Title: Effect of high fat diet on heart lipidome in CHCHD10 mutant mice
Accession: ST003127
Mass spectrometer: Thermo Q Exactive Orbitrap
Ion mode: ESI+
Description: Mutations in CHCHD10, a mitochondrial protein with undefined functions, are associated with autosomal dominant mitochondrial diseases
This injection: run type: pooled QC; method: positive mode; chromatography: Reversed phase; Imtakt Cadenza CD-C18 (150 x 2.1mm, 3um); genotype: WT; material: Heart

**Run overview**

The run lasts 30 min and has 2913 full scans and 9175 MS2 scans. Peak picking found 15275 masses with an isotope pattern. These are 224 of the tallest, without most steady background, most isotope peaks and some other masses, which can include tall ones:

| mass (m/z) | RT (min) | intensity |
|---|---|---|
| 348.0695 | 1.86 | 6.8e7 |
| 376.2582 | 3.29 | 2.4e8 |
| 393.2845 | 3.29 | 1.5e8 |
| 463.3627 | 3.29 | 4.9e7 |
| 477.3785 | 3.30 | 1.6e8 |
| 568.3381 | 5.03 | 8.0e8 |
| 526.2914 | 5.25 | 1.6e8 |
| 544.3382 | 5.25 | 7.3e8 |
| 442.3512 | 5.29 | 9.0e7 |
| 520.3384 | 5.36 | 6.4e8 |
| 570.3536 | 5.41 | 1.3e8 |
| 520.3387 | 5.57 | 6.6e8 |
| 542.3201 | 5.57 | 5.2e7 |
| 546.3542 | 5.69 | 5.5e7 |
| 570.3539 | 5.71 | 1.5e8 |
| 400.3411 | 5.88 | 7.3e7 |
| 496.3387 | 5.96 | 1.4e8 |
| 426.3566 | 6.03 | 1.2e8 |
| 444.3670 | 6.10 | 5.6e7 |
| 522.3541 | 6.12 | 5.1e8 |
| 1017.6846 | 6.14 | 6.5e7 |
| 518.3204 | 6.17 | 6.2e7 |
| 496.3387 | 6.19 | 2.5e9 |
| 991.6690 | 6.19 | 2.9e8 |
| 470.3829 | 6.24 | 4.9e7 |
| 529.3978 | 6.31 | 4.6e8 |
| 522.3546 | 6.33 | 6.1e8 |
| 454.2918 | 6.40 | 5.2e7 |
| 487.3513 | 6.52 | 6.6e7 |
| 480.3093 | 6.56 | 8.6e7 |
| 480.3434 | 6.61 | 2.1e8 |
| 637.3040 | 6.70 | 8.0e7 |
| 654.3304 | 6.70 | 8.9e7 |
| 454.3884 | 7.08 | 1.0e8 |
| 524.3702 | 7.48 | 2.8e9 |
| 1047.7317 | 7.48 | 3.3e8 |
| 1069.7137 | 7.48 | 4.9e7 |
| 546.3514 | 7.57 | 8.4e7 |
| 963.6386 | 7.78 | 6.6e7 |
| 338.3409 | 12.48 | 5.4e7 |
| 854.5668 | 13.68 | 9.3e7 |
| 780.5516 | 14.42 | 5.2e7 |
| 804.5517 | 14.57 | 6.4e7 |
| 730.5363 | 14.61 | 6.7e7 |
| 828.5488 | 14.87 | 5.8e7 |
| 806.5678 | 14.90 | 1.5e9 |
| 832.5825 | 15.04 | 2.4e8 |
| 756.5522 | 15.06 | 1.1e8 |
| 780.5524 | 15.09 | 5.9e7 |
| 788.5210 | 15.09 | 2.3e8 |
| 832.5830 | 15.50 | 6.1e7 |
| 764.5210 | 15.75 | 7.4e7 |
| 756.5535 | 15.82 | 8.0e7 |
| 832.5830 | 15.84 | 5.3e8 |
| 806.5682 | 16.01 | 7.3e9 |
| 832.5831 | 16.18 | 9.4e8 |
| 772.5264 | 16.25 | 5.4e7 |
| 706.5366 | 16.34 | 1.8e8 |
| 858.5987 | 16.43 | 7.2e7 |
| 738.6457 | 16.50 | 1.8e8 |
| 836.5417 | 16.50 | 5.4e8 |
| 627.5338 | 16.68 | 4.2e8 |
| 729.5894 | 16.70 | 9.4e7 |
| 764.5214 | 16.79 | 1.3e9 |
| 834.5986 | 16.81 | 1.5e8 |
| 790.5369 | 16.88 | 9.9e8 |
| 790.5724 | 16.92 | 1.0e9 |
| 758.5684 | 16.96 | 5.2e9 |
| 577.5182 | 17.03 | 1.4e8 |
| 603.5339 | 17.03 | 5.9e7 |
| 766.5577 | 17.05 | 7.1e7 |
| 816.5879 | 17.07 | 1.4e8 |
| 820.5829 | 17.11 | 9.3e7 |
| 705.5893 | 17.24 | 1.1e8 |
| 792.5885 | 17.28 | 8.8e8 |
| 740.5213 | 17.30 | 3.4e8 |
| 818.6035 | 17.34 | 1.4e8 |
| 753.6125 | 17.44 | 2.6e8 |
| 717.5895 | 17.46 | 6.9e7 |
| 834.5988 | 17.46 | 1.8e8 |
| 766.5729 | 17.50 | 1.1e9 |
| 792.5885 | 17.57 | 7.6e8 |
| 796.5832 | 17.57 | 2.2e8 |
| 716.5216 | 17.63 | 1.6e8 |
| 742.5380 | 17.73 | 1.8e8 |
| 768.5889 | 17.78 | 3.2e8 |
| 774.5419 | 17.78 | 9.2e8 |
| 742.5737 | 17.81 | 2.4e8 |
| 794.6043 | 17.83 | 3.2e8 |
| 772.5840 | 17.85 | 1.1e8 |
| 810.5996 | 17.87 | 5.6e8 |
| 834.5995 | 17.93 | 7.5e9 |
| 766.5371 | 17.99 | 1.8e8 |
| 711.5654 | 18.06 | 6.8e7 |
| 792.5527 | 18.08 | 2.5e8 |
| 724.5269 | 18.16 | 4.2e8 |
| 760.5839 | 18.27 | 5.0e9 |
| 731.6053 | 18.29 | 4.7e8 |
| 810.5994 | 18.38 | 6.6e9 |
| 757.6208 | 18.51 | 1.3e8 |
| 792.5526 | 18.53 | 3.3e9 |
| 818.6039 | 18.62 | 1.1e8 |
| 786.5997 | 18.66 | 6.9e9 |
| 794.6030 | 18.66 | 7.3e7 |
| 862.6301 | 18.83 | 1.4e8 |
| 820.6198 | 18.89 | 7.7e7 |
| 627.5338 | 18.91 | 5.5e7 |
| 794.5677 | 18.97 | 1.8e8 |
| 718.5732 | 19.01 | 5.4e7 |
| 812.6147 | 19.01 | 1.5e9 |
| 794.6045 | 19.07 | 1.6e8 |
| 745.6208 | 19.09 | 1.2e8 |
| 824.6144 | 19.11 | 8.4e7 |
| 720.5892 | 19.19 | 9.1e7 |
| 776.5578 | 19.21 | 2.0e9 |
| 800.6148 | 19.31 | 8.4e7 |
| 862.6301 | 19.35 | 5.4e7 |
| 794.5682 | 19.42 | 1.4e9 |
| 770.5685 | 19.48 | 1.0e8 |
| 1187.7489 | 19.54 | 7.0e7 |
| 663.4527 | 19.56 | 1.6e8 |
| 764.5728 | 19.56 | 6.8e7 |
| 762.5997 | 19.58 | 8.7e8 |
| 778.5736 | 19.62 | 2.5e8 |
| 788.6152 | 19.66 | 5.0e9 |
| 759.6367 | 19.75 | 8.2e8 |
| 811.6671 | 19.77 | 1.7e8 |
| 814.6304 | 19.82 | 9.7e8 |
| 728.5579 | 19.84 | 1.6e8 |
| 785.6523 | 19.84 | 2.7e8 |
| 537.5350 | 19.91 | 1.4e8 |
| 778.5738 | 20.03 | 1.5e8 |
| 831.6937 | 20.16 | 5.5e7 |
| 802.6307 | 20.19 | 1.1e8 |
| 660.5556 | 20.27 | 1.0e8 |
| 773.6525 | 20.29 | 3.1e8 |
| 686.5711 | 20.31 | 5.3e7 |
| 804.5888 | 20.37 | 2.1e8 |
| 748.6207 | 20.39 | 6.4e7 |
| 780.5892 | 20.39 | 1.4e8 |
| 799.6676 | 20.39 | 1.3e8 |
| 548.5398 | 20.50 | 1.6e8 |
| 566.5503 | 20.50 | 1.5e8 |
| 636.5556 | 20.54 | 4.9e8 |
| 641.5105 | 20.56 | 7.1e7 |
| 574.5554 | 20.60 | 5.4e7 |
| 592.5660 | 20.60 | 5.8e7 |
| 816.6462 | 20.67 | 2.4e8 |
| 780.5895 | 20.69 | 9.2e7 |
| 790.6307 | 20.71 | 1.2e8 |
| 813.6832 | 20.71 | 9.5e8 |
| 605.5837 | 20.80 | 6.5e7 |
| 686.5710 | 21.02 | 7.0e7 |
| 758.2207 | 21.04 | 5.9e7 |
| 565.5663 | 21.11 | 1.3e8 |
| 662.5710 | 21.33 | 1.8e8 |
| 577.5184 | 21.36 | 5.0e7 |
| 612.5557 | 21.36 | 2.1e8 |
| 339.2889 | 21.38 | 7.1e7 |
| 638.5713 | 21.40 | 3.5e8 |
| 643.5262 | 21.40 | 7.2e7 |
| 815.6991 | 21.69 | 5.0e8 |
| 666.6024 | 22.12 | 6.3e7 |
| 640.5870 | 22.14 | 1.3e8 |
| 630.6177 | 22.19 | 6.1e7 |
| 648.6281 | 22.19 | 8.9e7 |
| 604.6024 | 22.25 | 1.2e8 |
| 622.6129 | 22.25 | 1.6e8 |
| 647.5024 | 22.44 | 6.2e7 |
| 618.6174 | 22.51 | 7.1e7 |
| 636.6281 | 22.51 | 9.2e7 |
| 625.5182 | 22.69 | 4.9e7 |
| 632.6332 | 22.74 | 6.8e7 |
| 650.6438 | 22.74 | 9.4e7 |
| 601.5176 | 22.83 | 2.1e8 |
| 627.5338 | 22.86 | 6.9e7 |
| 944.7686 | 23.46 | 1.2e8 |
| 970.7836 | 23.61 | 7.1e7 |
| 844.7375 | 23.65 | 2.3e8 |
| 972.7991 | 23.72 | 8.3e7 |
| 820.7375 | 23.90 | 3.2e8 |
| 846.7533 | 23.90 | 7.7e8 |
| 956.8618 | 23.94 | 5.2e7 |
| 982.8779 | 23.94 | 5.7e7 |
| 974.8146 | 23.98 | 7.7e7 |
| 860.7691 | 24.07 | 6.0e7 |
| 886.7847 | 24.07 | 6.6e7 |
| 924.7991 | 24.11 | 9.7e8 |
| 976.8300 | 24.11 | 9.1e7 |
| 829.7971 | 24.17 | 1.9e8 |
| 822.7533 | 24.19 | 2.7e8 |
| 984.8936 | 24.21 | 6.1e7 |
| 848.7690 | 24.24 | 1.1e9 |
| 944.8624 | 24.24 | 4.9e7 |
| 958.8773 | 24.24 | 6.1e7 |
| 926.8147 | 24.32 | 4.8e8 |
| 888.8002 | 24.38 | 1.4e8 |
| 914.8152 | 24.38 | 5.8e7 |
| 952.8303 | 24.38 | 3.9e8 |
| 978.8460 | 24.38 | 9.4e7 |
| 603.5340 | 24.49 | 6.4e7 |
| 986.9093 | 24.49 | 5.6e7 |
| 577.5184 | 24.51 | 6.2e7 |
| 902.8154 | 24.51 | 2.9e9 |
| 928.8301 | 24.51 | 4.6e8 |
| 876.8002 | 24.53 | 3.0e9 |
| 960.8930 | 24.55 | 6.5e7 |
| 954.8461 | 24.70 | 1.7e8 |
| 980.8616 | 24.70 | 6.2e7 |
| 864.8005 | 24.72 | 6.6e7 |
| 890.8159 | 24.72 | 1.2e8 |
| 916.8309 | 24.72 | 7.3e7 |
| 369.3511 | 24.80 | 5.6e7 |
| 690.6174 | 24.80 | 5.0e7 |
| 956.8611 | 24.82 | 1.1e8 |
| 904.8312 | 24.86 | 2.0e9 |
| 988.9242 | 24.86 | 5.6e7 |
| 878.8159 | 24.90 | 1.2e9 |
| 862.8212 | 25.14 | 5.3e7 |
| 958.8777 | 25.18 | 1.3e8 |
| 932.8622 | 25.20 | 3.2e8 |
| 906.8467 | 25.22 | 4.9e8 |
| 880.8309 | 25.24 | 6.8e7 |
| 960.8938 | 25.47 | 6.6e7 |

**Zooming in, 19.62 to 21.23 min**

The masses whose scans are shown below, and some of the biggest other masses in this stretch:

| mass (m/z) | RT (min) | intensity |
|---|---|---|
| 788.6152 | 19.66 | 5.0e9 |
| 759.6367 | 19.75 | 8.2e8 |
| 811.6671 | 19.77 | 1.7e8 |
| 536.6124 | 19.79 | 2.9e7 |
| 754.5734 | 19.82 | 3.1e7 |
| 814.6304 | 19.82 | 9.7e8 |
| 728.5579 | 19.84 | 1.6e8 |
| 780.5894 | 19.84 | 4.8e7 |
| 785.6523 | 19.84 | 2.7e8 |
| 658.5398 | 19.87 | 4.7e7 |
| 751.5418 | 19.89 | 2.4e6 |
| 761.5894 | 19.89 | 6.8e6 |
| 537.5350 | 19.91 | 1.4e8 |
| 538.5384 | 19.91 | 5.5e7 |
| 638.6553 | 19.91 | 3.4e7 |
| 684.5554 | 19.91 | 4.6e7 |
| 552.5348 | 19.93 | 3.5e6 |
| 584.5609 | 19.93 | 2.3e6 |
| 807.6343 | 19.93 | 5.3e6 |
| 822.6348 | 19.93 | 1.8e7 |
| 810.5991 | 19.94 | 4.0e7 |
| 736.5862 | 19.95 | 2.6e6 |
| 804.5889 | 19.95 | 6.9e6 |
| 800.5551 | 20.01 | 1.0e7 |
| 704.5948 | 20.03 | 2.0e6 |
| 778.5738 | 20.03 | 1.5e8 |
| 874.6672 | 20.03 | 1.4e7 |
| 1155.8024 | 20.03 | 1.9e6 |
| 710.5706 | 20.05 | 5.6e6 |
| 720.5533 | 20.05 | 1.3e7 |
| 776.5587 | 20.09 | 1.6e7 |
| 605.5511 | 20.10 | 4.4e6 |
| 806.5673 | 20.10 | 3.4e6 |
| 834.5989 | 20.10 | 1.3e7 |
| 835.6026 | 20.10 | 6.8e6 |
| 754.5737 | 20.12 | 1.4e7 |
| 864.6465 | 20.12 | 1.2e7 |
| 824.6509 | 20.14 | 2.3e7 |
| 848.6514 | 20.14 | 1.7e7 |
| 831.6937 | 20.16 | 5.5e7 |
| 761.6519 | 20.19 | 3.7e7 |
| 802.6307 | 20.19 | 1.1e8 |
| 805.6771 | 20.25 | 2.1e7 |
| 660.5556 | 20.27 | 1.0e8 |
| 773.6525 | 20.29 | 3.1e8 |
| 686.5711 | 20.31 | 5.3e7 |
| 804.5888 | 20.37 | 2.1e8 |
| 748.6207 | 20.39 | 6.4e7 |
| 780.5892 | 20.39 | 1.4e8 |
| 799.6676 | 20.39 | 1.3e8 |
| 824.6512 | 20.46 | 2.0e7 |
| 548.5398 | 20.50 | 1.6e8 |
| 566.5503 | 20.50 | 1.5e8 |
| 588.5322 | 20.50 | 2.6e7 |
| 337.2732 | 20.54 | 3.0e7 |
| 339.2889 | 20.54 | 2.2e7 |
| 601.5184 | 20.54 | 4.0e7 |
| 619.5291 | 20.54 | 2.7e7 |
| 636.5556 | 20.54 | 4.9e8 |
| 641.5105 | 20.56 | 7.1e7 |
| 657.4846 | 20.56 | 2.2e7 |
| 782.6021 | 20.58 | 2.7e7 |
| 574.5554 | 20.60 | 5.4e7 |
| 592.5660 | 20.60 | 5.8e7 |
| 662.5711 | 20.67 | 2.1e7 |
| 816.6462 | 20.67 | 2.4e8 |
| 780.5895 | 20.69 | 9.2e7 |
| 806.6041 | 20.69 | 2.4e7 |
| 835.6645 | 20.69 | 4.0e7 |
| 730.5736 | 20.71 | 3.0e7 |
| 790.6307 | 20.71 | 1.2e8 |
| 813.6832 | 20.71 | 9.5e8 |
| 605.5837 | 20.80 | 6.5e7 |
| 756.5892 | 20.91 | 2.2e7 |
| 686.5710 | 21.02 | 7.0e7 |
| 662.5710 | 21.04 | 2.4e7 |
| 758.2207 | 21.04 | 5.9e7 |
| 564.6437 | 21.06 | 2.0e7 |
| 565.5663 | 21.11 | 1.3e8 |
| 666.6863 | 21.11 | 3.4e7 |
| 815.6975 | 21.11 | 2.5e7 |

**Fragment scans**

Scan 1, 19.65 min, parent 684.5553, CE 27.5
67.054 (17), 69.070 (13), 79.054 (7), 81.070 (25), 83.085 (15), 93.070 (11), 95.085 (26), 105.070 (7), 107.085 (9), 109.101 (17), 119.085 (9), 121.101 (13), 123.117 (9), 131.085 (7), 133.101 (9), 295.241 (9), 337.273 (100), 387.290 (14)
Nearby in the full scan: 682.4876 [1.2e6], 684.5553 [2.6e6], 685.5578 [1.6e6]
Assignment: Fragments: 337.273 C21H37O3+, 95.085 C7H11+. Likely formula C43H70O5 ([M+NH4]+, ion C43H74NO5+). (p = 0.97) Likely class: Glycerolipids.

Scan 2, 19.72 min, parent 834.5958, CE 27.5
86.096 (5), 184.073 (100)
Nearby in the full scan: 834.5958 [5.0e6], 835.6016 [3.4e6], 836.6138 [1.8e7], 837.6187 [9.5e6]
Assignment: Ion formula C46H86NNaO8P+; adduct and structure open. (p = 0.93) Likely class: Glycerophospholipids. This ion alone may not settle the call.

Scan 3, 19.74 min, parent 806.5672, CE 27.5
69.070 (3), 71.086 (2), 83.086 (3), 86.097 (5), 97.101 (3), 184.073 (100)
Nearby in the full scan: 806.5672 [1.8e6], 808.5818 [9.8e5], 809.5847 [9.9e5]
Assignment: Lipid PC 38:6 (C46H80NO8P, [M+H]+); chains and positions are not fixed. (p = 0.93)

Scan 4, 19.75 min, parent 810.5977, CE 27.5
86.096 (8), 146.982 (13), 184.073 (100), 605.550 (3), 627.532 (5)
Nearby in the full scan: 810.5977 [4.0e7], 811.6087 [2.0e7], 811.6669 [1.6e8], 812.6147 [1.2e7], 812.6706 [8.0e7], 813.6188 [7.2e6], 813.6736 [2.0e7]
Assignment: Assigned product ions: 146.982 C2H5NaO4P+, 86.096 C5H12N+. Ion formula C44H86NNaO8P+; adduct and structure open. (p = 0.95) Likely class: Glycerophospholipids.

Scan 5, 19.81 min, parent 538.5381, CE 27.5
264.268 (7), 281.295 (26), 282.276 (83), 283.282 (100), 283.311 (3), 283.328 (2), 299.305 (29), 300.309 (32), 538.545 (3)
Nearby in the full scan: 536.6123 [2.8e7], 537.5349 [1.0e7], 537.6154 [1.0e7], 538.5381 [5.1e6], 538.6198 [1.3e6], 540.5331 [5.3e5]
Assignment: Ion formula C34H69N2O2+; adduct and structure open. The selected precursor is its M+1 isotope peak.

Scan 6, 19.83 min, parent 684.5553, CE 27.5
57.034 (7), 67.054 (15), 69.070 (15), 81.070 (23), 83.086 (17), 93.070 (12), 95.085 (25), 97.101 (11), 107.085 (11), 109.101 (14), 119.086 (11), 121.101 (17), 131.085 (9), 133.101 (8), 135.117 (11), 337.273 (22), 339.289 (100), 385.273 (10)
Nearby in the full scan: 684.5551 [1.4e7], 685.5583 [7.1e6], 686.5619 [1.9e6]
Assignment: Fragments: 339.289 C21H39O3+, 95.085 C7H11+, 81.070 C6H9+. Ion formula probably C43H74NO5+.

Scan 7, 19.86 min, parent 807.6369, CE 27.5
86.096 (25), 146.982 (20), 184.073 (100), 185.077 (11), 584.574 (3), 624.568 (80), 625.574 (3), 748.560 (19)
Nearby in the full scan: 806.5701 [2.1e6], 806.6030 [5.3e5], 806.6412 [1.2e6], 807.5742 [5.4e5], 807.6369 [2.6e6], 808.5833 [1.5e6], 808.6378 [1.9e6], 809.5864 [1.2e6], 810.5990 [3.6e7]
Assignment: Peaks explained: 748.560 C42H80NNaO6P+, 146.982 C2H5NaO4P+, 86.096 C5H12N+. Ion formula C45H89N2NaO6P+; adduct and structure open. (p = 0.99)

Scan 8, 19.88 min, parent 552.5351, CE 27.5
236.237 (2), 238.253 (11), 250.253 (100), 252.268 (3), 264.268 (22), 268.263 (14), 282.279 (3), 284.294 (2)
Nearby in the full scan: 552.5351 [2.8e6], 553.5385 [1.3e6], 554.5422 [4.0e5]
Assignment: Fragment formulas: 268.263 C17H34NO+, 264.268 C18H34N+, 250.253 C17H32N+, 238.253 C16H32N+. Likely formula C35H69NO3 ([M+H]+, ion C35H70NO3+). (p = 0.97) Likely class: Sphingolipids.

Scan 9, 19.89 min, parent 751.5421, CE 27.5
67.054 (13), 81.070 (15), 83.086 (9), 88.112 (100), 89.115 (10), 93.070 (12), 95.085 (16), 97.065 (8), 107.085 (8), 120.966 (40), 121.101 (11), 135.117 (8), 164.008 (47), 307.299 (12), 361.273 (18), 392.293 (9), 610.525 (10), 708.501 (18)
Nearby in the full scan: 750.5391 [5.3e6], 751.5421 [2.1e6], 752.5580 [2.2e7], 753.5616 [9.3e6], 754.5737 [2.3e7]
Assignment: Mass differences fit C2H8NO4P to 610.525. Likely the lipid PE O-36:3 (C41H78NO7P, [M+Na]+). The selected precursor is its M+1 isotope peak. (p = 0.74)

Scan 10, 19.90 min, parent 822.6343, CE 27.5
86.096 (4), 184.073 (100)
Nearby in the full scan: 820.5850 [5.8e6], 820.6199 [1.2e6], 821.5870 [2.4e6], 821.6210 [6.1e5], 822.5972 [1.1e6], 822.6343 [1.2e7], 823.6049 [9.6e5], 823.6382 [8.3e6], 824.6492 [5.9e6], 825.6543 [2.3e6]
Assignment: Lipid: PC O-40:5 (C48H88NO7P, [M+H]+).

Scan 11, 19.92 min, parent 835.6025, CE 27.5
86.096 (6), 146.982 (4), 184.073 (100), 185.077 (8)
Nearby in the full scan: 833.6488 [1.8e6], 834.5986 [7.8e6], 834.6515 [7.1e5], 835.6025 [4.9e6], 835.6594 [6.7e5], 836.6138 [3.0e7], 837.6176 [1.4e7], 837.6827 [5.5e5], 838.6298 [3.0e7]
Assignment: Lipid PC 40:6 (C48H84NO8P, [M+H]+); chains and positions are not fixed. The selected precursor is its M+1 isotope peak. (p = 0.91)

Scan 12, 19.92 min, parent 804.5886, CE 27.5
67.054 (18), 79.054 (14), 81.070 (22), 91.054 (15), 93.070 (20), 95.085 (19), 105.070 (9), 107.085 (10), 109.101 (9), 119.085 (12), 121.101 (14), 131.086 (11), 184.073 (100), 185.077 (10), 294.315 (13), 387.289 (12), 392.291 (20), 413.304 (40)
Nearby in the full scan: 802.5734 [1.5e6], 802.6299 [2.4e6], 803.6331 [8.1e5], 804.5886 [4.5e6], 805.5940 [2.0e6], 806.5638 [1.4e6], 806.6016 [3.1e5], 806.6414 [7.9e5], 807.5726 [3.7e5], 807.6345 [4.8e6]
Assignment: Peaks explained: 413.304 C27H41O3+, 392.291 C20H43NO4P+, 81.070 C6H9+. Ion formula C47H83NO7P+; adduct and structure open. (p = 0.99) Likely class: Glycerophospholipids.

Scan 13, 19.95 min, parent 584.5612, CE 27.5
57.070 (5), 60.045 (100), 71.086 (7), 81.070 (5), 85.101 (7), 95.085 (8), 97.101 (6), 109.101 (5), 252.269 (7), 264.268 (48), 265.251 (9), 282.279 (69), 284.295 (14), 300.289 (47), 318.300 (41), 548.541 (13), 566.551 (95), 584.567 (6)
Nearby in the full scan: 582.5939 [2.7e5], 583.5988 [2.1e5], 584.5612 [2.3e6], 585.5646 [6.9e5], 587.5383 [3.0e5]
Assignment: Fragment formulas: 566.551 C36H72NO3+, 282.279 C18H36NO+, 264.268 C18H34N+, 60.045 C2H6NO+. Likely formula C36H73NO4 ([M+H]+, ion C36H74NO4+). (p = 0.98)

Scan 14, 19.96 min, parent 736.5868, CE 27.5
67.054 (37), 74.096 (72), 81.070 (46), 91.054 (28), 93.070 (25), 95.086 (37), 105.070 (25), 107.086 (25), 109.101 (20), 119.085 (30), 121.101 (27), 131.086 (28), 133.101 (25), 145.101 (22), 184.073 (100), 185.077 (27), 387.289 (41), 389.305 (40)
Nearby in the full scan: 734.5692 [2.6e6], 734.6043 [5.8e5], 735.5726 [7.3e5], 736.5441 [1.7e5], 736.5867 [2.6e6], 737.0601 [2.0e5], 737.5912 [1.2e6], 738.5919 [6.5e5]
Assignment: Ranked ion formulas (unconfirmed): C47H78NO5+ 0.77. If C47H78NO5+: assigned ions: 389.305 C25H41O3+, 387.289 C25H39O3+, 119.085 C9H11+, 95.086 C7H11+, 81.070 C6H9+, 67.054 C5H7+. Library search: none.

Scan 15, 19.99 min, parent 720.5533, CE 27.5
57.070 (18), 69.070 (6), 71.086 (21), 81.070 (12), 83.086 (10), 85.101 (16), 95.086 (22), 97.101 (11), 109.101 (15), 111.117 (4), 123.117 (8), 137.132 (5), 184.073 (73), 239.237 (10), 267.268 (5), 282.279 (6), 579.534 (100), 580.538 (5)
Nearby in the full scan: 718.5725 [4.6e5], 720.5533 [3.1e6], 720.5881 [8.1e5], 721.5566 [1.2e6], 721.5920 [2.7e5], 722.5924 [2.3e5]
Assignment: Ion formula C39H79NO8P+; adduct and structure open. (p = 1.00) Likely class: Glycerophospholipids.

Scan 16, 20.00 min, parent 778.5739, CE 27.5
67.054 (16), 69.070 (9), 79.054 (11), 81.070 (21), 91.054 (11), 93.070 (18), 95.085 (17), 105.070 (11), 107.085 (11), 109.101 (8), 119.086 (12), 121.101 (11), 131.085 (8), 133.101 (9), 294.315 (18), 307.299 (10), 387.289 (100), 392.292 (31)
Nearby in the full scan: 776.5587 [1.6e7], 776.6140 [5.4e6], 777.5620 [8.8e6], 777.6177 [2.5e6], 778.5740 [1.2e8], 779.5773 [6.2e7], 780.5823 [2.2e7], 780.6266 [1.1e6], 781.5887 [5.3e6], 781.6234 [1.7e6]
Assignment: Peaks explained: 392.292 C20H43NO4P+, 387.289 C25H39O3+. Ion formula C45H81NO7P+; adduct and structure open. (p = 1.00) Likely class: Glycerophospholipids.

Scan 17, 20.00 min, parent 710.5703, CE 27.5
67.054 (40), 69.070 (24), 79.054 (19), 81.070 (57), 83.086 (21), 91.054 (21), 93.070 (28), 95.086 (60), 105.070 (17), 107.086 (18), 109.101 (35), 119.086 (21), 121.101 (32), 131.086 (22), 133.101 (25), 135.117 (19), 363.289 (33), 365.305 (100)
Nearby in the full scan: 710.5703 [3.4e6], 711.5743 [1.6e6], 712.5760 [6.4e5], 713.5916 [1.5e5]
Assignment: Level 3: DG 42:8 | C45H72O5 | [M+NH4]+. Only the total of carbons and double bonds is known.

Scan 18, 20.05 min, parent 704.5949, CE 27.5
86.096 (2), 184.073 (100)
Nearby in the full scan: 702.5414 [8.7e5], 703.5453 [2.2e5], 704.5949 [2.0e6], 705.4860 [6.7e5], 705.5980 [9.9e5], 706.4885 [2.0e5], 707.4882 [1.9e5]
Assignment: Ion formula probably C40H83NO6P+. (p = 0.81)

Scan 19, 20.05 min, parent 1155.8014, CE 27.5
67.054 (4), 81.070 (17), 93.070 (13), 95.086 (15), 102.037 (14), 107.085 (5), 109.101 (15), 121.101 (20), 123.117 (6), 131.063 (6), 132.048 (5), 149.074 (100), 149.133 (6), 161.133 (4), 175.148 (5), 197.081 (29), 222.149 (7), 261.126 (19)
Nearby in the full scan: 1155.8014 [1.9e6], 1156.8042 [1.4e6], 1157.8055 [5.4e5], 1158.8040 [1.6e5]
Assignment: Low-mass fragments fit 121.101 C9H13+, 109.101 C8H13+, 95.086 C7H11+, 93.070 C7H9+, 81.070 C6H9+. Formula: undetermined. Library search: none.

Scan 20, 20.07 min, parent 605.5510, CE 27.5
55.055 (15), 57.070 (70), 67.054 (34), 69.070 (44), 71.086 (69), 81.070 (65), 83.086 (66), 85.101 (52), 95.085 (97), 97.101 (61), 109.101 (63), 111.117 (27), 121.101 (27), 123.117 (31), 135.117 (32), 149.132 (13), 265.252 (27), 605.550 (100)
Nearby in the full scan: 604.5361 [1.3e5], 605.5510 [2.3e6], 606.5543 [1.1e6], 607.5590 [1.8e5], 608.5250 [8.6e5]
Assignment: Peaks explained: 95.085 C7H11+, 83.086 C6H11+, 71.086 C5H11+, 57.070 C4H9+. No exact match. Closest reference: DG 34:1 ([M+H-H2O]+ 577.5190), shifted by +28.0313 (+C2H4). That gives C39H73O4+. Probably C2H4 more (chain two carbons longer, or two methyls); the site is not known. The formula is firmer than the structure.

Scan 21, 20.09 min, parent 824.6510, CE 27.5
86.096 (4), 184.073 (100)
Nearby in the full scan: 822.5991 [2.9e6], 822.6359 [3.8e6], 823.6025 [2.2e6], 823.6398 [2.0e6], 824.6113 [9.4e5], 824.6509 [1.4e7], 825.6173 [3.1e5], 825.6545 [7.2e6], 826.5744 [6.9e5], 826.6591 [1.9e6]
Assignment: ether phosphatidylcholine; PC O-40:4; C48H90NO7P; [M+H]+. Only the total of carbons and double bonds is known.

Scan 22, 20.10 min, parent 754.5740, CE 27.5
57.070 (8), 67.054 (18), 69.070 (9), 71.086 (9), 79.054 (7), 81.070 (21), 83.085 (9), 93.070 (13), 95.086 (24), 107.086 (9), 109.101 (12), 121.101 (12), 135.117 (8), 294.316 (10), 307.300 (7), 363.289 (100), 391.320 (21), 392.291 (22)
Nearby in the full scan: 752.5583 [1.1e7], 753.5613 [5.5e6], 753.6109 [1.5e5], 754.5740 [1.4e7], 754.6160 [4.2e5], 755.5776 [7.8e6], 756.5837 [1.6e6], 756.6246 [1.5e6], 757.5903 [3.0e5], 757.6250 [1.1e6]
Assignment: Assigned ions: 392.291 C20H43NO4P+, 391.320 C25H43O3+, 363.289 C23H39O3+, 95.086 C7H11+. Ion formula C43H81NO7P+; adduct and structure open. (p = 1.00) Likely class: Glycerophospholipids.

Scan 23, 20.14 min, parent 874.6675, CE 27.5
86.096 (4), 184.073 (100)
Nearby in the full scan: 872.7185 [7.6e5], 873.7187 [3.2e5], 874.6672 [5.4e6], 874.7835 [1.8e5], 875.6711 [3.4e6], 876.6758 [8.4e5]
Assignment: Level 3: PC O-44:7 | C52H92NO7P | [M+H]+.

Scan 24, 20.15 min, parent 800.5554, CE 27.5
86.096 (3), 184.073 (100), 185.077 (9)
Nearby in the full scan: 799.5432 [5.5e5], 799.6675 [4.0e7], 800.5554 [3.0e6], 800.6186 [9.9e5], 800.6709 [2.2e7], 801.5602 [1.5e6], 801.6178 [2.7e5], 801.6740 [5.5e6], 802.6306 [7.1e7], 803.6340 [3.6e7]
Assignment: Ion formula C45H80NNaO7P+; adduct and structure open. This ion alone may not settle the call. (p = 0.98)

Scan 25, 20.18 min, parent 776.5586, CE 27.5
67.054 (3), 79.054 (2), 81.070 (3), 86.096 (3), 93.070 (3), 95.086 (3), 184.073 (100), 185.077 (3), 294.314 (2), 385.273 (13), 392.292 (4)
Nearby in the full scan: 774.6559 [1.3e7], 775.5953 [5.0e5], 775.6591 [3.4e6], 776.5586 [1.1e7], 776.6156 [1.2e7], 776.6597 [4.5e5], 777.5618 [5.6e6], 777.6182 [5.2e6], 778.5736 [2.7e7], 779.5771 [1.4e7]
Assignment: Ion formula probably C45H79NO7P+. (p = 0.85) The spectrum may be mixed.

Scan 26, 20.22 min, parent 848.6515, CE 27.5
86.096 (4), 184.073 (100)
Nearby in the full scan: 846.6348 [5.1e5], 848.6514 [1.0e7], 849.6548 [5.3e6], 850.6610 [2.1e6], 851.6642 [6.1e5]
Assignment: [M+H]+ of PC O-42:6, C50H90NO7P (rule-based lipid annotation).

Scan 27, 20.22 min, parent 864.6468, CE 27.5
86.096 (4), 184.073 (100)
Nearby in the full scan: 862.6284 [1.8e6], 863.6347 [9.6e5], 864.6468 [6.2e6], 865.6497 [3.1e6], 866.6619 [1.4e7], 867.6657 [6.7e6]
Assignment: phosphatidylcholine; PC 42:5; C50H90NO8P; [M+H]+. Sum composition; the individual chains are not resolved.

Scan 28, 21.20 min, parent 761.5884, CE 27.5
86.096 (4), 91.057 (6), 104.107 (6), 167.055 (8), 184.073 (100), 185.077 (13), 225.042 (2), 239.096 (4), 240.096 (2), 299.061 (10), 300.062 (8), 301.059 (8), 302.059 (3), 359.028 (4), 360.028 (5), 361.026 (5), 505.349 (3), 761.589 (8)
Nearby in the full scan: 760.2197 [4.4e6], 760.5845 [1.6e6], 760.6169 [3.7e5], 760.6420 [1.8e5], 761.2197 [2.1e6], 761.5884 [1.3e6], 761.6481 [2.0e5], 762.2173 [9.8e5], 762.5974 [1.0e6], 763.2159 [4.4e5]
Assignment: Likely the lipid PC 34:1 (C42H82NO8P, [M+H]+). The selected precursor is its M+1 isotope peak. (p = 0.80) The spectrum may be mixed.

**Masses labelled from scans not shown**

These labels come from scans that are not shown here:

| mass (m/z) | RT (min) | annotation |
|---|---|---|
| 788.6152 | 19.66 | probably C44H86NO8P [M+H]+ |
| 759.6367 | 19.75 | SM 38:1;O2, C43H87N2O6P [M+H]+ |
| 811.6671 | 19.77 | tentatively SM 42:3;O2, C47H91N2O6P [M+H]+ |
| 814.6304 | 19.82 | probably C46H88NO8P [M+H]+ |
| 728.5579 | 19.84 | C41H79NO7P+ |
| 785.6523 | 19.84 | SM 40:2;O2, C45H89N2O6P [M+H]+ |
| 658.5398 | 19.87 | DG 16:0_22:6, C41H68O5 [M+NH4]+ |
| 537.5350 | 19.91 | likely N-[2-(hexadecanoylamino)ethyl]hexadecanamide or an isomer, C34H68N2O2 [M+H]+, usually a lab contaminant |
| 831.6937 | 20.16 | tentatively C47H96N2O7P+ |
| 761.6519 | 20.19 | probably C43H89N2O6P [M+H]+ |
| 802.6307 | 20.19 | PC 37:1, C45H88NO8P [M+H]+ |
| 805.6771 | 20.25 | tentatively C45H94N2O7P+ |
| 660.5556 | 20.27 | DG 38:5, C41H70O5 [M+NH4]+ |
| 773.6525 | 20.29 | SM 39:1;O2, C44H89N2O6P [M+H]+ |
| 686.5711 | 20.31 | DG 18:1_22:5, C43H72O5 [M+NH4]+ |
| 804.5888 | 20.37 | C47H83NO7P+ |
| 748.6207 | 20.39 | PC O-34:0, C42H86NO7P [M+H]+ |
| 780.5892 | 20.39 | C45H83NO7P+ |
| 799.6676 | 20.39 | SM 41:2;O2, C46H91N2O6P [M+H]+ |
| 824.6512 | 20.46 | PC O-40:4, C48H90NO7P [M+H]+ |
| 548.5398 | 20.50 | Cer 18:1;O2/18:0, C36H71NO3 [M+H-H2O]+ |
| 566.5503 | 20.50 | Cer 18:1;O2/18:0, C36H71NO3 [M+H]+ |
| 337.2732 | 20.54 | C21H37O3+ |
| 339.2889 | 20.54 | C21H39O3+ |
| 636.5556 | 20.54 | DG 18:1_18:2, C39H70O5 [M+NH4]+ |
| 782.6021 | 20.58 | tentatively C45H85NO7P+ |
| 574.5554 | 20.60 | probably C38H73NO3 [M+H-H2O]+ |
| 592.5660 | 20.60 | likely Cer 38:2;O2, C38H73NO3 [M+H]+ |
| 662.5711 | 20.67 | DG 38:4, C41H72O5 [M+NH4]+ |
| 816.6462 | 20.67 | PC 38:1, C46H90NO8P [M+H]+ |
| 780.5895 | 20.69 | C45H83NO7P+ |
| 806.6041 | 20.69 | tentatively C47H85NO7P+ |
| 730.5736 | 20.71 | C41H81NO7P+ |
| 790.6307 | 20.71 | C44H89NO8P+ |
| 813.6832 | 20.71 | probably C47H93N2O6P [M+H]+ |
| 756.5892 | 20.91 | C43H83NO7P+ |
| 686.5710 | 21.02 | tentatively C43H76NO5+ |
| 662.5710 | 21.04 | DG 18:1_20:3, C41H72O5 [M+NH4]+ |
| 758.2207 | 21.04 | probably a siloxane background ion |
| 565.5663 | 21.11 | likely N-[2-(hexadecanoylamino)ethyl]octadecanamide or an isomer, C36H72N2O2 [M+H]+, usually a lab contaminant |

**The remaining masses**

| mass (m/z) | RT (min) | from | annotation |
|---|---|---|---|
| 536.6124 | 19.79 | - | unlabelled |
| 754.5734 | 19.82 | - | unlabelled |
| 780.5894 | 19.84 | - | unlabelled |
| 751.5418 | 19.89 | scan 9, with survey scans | probably an isotope peak of 750.5379 |
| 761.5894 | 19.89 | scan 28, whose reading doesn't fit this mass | unlabelled |
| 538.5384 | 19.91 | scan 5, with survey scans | probably an isotope peak of 537.5350 |
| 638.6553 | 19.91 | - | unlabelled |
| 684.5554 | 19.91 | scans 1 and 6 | probably C43H70O5 [M+NH4]+ |
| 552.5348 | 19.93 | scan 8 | probably C35H69NO3 [M+H]+ |
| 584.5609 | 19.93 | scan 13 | probably C36H73NO4 [M+H]+ |
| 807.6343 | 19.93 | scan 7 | C45H89N2NaO6P+ |
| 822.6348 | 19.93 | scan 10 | PC O-40:5, C48H88NO7P [M+H]+ |
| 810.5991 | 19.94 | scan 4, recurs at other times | C44H86NNaO8P+ (perhaps background, or a peak's tail) |
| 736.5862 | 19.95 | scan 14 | unlabelled |
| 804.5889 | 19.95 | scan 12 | C47H83NO7P+ |
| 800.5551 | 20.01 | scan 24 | probably C45H80NNaO7P+ |
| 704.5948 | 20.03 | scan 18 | tentatively C40H83NO6P+ |
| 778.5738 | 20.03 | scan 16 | C45H81NO7P+ |
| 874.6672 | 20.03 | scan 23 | PC O-44:7, C52H92NO7P [M+H]+ |
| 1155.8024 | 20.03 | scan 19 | unlabelled |
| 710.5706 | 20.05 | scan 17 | DG 42:8, C45H72O5 [M+NH4]+ |
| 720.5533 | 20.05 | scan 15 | C39H79NO8P+ |
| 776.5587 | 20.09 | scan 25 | tentatively C45H79NO7P+ (the spectrum may be mixed) |
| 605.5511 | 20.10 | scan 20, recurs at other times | C39H73O4+ (perhaps background, or a peak's tail) |
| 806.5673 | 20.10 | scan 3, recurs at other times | PC 38:6, C46H80NO8P [M+H]+ (perhaps background, or a peak's tail) |
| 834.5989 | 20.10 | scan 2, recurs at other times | probably C46H86NNaO8P+ (perhaps background, or a peak's tail) |
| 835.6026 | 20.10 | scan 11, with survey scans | probably an isotope peak of 834.5989 |
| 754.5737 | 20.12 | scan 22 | C43H81NO7P+ |
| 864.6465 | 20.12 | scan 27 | PC 42:5, C50H90NO8P [M+H]+ |
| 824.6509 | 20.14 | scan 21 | PC O-40:4, C48H90NO7P [M+H]+ |
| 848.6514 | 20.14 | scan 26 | PC O-42:6, C50H90NO7P [M+H]+ |
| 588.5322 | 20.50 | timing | probably [M+Na]+ of the molecule that gives 566.5503 (Cer 18:1;O2/18:0) |
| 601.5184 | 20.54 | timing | probably [M+H-H2O]+ of the molecule that gives 636.5556 (DG 18:1_18:2) |
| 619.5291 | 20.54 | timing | probably [M+H]+ of the molecule that gives 636.5556 (DG 18:1_18:2) |
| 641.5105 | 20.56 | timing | probably [M+Na]+ of the molecule that gives 636.5556 (DG 18:1_18:2) |
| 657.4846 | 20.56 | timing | probably [M+K]+ of the molecule that gives 636.5556 (DG 18:1_18:2) |
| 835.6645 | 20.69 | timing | probably [M+Na]+ of the molecule that gives 813.6832 (C47H93N2O6P) |
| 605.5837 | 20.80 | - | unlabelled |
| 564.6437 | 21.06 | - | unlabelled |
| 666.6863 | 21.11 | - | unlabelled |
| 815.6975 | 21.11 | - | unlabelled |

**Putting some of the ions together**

- At 20.50 min, 2 masses probably come from one molecule, Cer 18:1;O2/18:0 (C36H71NO3): 566.5503 [M+H]+ and 588.5322 [M+Na]+.
- At 20.54 min, 5 masses probably come from one molecule, DG 18:1_18:2 (C39H70O5): 636.5556 [M+NH4]+, 619.5291 [M+H]+, 641.5105 [M+Na]+, 657.4846 [M+K]+ and 601.5184 [M+H-H2O]+.
- At 20.71 min, 2 masses probably come from one molecule, C47H93N2O6P: 813.6832 [M+H]+ and 835.6645 [M+Na]+.